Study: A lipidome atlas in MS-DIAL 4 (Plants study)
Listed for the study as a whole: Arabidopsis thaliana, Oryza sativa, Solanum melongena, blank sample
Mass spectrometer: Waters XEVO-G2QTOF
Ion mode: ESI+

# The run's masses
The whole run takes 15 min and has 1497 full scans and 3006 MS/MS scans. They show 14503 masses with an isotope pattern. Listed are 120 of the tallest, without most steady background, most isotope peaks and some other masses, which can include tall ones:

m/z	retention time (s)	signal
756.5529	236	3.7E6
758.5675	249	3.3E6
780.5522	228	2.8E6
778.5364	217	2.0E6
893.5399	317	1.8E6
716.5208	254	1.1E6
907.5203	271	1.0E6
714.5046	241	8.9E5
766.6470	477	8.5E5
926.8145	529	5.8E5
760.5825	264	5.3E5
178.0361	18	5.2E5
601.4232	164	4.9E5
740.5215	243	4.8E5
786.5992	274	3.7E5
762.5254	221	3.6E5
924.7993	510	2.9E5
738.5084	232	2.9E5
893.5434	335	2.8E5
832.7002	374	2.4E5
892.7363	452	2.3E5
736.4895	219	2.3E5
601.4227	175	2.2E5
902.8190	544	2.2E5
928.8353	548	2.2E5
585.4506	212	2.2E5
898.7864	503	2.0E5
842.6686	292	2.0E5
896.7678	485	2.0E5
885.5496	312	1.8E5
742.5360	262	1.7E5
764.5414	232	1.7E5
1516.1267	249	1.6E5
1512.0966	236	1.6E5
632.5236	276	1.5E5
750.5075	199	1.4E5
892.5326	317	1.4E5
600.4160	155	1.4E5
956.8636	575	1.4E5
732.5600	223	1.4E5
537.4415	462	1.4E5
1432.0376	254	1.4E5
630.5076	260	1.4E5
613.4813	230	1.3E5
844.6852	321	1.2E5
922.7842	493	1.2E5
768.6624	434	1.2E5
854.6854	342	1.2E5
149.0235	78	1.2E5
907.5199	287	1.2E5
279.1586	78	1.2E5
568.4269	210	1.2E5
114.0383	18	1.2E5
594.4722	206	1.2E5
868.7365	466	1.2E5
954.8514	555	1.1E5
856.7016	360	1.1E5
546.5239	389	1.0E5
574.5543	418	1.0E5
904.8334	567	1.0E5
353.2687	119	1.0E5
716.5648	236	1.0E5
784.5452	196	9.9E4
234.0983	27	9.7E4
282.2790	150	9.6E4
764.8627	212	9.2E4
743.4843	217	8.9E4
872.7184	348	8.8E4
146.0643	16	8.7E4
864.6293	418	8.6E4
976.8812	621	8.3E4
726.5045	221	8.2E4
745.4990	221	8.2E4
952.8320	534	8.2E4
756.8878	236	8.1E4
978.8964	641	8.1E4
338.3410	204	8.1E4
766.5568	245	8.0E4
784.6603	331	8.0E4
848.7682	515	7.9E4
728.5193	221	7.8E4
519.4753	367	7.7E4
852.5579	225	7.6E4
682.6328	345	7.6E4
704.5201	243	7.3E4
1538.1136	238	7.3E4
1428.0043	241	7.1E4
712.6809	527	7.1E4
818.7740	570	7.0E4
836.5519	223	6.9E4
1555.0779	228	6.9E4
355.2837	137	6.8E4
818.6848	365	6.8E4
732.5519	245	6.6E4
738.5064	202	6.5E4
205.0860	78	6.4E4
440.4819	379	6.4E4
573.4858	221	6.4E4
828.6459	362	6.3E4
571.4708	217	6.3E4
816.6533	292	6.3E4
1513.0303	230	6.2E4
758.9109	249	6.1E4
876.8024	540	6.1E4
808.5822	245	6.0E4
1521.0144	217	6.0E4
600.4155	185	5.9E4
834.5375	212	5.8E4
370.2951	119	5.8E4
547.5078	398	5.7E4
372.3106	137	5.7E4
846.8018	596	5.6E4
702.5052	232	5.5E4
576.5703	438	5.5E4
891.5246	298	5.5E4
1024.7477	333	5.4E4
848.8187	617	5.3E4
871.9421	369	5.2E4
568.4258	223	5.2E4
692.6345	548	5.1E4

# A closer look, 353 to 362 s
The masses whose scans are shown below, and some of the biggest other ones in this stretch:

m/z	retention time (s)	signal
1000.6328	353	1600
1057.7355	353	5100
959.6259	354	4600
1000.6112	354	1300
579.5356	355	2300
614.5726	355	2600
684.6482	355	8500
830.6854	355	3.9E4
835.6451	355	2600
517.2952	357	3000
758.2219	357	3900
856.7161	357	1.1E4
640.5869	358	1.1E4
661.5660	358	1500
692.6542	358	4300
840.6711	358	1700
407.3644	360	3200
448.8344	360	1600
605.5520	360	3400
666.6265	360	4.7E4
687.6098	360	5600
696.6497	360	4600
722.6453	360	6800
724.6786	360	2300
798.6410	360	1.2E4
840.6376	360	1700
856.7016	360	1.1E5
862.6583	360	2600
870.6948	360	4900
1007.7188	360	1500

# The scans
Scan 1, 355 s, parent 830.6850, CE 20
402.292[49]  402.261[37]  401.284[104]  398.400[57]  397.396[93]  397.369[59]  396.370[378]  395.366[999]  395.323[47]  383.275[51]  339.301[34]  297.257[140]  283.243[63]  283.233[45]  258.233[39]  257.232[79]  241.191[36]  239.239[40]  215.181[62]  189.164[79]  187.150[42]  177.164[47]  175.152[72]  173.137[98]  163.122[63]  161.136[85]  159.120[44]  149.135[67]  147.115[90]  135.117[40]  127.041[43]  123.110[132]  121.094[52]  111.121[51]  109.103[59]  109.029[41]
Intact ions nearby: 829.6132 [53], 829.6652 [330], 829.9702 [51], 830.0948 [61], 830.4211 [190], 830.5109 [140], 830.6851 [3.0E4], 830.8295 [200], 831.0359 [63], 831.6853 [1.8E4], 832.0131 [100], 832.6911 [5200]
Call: [M+NH4]+ of C51H88O7; a weak lead is CCCCCCCCCCCCCCCCC(=O)OCC1OC(OC2CCC3(C)C(=CCC4C3CCC3(C)C(C(C)C=CC(C)C(C)C)CCC43)C2)C(O)C(O)C1O or something close to it. (p = 0.52). Likely class: Steroids and steroid derivatives. A better scan would help confirm this.
Peaks: 109.029 C6H5O2+; 177.164 C13H21+; 189.164 C14H21+; 215.181 C16H23+; 283.243 C21H31+; 297.257 C22H33+; 383.275 C29H35+; 395.366 C29H47+; 398.400 C25H52NO2+; 401.284 C29H37O+

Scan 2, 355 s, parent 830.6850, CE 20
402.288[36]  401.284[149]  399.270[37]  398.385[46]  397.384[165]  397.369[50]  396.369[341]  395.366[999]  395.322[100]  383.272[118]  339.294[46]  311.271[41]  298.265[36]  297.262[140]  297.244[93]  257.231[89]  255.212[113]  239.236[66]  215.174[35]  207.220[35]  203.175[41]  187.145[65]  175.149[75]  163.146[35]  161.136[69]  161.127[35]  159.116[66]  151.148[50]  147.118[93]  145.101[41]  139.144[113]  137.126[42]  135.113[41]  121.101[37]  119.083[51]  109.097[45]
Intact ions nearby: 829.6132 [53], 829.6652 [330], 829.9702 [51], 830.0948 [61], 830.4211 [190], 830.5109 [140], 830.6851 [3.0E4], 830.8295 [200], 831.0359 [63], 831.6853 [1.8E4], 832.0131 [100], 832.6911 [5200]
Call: Likely formula C51H88O7 ([M+NH4]+, ion C51H92NO7+). (p = 0.99).
Peaks: 145.101 C11H13+; 147.118 C11H15+; 151.148 C11H19+; 159.116 C12H15+; 175.149 C13H19+; 239.236 C16H31O+; 255.212 C19H27+; 297.244 C18H33O3+; 311.271 C23H35+; 383.272 C29H35+; 395.366 C29H47+; 397.384 C29H49+; 401.284 C29H37O+

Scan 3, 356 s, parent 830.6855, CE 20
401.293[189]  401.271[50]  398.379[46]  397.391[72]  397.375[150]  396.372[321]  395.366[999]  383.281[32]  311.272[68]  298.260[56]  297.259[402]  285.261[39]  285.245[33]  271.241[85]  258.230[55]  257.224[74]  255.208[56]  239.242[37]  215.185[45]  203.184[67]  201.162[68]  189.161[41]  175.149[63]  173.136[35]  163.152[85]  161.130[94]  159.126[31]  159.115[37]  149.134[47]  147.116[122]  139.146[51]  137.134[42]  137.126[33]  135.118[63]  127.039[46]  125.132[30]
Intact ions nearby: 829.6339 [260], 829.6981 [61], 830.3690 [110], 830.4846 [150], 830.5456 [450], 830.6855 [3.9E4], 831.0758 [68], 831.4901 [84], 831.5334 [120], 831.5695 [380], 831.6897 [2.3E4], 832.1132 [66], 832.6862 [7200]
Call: Level 3: C51H88O7 | [M+NH4]+ | C(C)(C=CC(CC)C(C)C)C1CCC2C3CC=C4CC(OC5OC(COC(=O)CCCCCCCCCCCCCCC)C(O)C(O)C5O)CCC4(C)C3CCC12C or isomer Branching and double-bond position are not determined by this spectrum.
Peaks: 127.039 C6H7O3+; 147.116 C11H15+; 255.208 C19H27+; 271.241 C20H31+; 297.259 C22H33+; 311.272 C23H35+; 395.366 C29H47+

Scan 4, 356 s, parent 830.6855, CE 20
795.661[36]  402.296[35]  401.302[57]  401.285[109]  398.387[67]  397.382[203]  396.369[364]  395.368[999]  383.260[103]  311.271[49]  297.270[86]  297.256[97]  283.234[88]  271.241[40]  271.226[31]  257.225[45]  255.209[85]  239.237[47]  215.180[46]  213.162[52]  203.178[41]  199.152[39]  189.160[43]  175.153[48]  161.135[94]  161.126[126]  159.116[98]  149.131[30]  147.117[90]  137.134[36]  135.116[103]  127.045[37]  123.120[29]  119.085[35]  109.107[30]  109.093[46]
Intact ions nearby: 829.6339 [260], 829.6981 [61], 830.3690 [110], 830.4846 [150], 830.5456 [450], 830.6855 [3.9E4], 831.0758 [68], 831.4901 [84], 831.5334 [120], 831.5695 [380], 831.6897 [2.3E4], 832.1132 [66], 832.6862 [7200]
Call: Likely formula C51H88O7 ([M+NH4]+, ion C51H92NO7+). (p = 0.99). Likely class: Steroids and steroid derivatives.
Peaks: 147.117 C11H15+; 159.116 C12H15+; 203.178 C15H23+; 213.162 C16H21+; 215.180 C16H23+; 239.237 C16H31O+; 255.209 C19H27+; 257.225 C19H29+; 271.241 C20H31+; 297.256 C22H33+; 311.271 C23H35+; 395.368 C29H47+; 397.382 C29H49+; 401.285 C29H37O+; 401.302 C26H41O3+

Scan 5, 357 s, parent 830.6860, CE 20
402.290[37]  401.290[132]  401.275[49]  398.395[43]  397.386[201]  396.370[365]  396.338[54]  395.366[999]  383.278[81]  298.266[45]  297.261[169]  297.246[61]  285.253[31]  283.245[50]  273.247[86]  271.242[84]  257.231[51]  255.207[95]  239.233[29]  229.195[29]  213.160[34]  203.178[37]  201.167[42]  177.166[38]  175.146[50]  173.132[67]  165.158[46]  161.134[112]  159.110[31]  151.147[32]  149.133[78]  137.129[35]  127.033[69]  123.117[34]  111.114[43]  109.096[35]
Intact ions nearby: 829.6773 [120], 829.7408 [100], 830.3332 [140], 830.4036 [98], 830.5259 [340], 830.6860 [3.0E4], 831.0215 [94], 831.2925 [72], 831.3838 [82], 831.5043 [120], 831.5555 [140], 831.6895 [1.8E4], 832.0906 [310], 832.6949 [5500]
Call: [M+NH4]+ of C51H88O7; a weak lead is 16:0-Glc-Stigmasterol, CCCCCCCCCCCCCCCC(=O)OCC1OC(OC2CCC3(C)C(=CCC4C3CCC3(C)C(C(C)C=CC(CC)C(C)C)CCC43)C2)C(O)C(O)C1O or something close to it. (p = 0.51).
Peaks: 149.133 C11H17+; 173.132 C13H17+; 271.242 C20H31+; 383.278 C22H39O5+; 395.366 C29H47+; 397.386 C29H49+; 401.290 C22H41O6+

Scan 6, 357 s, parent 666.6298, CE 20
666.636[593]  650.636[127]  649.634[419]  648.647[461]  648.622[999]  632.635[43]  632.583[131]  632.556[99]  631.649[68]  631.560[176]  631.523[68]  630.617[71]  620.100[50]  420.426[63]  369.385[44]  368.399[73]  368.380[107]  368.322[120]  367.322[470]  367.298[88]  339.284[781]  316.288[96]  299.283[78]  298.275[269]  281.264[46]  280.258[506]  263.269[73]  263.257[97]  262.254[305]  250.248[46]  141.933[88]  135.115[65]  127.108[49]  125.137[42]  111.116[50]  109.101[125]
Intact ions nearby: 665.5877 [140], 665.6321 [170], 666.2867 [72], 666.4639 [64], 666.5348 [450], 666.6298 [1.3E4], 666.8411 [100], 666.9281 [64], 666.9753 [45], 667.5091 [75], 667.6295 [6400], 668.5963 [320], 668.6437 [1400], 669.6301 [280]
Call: Mass differences fit H2O to 648.622. Fragments with one fitting formula: 111.116 C8H15+.

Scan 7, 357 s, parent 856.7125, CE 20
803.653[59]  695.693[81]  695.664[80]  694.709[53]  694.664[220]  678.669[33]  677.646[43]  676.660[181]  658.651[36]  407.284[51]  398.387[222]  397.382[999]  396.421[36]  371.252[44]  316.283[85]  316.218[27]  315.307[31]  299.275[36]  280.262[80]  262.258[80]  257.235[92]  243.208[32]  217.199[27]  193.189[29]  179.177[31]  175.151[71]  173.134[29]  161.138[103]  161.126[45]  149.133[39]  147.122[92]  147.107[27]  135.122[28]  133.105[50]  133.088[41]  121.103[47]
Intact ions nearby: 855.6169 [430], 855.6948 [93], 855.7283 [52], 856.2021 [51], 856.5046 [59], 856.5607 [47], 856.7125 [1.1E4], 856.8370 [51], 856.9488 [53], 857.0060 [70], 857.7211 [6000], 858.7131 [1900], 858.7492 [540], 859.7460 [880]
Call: Mass differences fit C6H10O5 to 694.664. Fragments with one fitting formula: 161.138 C6H17N4O+.

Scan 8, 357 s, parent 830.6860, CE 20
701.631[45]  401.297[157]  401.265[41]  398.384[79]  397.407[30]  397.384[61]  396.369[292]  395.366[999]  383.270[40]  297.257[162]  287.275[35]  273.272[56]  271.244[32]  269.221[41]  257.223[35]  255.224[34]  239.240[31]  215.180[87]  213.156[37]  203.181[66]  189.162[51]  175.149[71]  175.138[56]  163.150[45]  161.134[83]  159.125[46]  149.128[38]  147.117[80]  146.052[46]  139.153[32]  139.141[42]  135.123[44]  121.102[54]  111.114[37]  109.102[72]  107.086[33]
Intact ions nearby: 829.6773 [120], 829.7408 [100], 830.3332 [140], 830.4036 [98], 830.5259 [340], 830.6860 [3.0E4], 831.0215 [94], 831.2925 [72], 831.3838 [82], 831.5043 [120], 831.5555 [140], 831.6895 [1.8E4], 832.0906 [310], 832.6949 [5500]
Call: Likely formula C51H88O7 ([M+NH4]+, ion C51H92NO7+). (p = 0.99). Likely class: Steroids and steroid derivatives.
Peaks: 109.102 C8H13+; 147.117 C11H15+; 175.149 C13H19+; 189.162 C14H21+; 215.180 C16H23+; 297.257 C22H33+; 395.366 C29H47+; 397.384 C29H49+; 701.631 C42H85O7+

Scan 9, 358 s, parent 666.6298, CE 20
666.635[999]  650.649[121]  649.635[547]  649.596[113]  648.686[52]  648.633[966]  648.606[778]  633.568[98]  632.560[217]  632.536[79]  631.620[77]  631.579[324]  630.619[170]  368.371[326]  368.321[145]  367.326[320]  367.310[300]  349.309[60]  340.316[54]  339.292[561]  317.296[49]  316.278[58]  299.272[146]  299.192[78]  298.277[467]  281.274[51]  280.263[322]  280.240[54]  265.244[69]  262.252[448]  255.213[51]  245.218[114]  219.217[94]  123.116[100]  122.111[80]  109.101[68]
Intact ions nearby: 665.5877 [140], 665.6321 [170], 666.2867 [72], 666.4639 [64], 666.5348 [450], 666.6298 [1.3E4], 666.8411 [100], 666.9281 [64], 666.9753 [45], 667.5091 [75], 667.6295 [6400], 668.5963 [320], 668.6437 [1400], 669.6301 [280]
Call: Fragments with one fitting formula: 123.116 C9H15+, 109.101 C8H13+.

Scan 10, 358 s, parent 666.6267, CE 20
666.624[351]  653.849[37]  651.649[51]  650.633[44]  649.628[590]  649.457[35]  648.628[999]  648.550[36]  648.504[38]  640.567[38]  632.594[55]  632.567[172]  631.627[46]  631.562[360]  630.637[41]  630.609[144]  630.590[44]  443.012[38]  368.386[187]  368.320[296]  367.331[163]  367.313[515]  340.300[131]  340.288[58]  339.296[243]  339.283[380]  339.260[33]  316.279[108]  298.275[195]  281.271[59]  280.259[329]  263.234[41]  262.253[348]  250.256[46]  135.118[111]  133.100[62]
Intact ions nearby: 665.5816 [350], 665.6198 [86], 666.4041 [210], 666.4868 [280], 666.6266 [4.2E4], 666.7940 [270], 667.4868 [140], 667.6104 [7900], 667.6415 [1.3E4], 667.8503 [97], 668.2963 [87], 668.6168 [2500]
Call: Mass differences fit 2 H2O to 630.609.

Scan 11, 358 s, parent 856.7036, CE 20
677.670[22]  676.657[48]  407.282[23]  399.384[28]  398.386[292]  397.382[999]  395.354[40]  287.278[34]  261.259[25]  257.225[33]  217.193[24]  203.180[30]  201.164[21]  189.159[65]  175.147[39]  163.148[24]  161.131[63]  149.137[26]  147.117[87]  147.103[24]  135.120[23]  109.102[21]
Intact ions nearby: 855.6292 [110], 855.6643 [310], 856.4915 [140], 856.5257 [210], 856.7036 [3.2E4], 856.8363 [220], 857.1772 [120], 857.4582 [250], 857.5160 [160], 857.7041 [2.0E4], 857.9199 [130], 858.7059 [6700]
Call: C53H90O7, [M+NH4]+: *OCC1OC(OC2CCC3(C)C(=CCC4C3CCC3(C)C(C(C)CCC(CC)C(C)C)CCC43)C2)C(O)C(O)C1O with * = one 18:2 acyl chain or an isomer (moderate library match). Double-bond position and branching are not determined.
Peaks: 109.102 C8H13+; 147.117 C11H15+; 175.147 C13H19+; 203.180 C15H23+; 397.382 C29H49+; 399.384 C25H51O3+

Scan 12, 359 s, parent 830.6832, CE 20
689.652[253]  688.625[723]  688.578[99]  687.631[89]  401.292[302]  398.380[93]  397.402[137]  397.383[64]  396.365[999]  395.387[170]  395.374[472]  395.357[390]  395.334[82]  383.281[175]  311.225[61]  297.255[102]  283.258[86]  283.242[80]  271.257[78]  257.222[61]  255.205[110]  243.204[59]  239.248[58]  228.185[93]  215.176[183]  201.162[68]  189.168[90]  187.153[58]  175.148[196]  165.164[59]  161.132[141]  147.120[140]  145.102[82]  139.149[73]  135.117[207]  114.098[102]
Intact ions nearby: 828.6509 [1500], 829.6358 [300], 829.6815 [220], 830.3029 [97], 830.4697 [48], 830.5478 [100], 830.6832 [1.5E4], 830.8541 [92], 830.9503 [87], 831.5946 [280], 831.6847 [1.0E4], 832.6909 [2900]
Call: Ion formula probably C51H92NO7+. (p = 0.79). Likely class: Steroids and steroid derivatives.
Peaks: 145.102 C11H13+; 161.132 C12H17+; 165.164 C12H21+; 175.148 C13H19+; 283.242 C21H31+; 297.255 C22H33+; 383.281 C22H39O5+; 395.387 C26H51O2+; 396.365 C28H46N+; 397.383 C29H49+; 397.402 C26H53O2+; 398.380 C28H48N+; 687.631 C45H83O4+; 688.625 C44H82NO4+

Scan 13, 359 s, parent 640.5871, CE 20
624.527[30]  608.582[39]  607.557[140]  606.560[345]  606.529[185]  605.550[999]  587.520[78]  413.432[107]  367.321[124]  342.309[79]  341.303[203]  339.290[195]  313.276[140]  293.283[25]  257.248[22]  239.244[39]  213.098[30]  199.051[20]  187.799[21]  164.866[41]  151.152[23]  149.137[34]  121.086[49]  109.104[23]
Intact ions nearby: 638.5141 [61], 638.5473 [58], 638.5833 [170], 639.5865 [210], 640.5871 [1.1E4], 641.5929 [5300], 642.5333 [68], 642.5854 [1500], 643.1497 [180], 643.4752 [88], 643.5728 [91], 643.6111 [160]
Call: Lipid: DG 36:1 (C39H74O5, [M+NH4]+).
Peaks: 339.290 C21H39O3+; 341.303 C21H41O3+; 367.321 C23H43O3+; 413.432 C27H57O2+; 605.550 C39H73O4+ (loss of H2O + NH3)

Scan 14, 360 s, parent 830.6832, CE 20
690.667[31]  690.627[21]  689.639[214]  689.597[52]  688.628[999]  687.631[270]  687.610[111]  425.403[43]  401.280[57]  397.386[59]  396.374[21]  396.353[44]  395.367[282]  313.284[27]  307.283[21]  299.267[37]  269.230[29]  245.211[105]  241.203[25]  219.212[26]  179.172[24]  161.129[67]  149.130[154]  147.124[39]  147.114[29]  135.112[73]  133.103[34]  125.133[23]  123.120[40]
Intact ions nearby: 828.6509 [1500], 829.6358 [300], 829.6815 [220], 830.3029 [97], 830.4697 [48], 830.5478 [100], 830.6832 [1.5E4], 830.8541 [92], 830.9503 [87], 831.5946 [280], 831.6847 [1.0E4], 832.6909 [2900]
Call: Composition C51H92NO7+; not identified further. (p = 0.96). Likely class: Steroids and steroid derivatives. A better scan would help confirm this.
Peaks: 245.211 C14H29O3+; 395.367 C29H47+; 397.386 C29H49+; 687.631 C45H83O4+; 688.628 C44H82NO4+; 689.639 C45H85O4+

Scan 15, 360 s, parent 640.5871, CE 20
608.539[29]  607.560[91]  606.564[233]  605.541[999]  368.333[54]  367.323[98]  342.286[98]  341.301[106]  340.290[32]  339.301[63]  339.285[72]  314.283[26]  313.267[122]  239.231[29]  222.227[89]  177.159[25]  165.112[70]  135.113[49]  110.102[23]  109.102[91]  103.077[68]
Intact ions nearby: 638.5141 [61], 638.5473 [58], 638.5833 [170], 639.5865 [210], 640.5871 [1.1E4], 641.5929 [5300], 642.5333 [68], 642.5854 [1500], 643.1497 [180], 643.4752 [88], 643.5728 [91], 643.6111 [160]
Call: Ion formula probably C39H78NO5+. A better scan would help confirm this.

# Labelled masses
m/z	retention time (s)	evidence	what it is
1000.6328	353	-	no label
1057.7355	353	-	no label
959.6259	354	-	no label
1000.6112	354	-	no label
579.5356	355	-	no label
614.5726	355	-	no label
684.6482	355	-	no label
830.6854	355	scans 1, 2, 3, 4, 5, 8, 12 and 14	tentatively CCCCCCCCCCCCCCCCC(=O)OCC1OC(OC2CCC3(C)C(=CCC4C3CCC3(C)C(C(C)C=CC(C)C(C)C)CCC43)C2)C(O)C(O)C1O or an isomer, C51H88O7 [M+NH4]+
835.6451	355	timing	probably [M+Na]+ of the molecule that gives 830.6854 (C51H88O7)
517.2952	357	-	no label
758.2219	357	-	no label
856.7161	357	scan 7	no label
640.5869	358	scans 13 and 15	DG 36:1, C39H74O5 [M+NH4]+
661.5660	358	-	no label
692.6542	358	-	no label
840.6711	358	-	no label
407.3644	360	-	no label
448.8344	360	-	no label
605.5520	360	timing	probably [M+H-H2O]+ of the molecule that gives 640.5869 (DG 36:1)
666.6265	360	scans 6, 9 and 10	no label
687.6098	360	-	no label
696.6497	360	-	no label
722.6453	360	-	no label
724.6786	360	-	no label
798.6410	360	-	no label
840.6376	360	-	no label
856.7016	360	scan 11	probably C53H90O7 [M+NH4]+
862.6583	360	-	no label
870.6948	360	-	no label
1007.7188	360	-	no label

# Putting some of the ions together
- At 355 s, 2 masses probably come from one molecule, tentatively CCCCCCCCCCCCCCCCC(=O)OCC1OC(OC2CCC3(C)C(=CCC4C3CCC3(C)C(C(C)C=CC(C)C(C)C)CCC43)C2)C(O)C(O)C1O or an isomer (C51H88O7): 830.6854 [M+NH4]+ and 835.6451 [M+Na]+.
- At 358 s, 2 masses probably come from one molecule, DG 36:1 (C39H74O5): 640.5869 [M+NH4]+ and 605.5520 [M+H-H2O]+.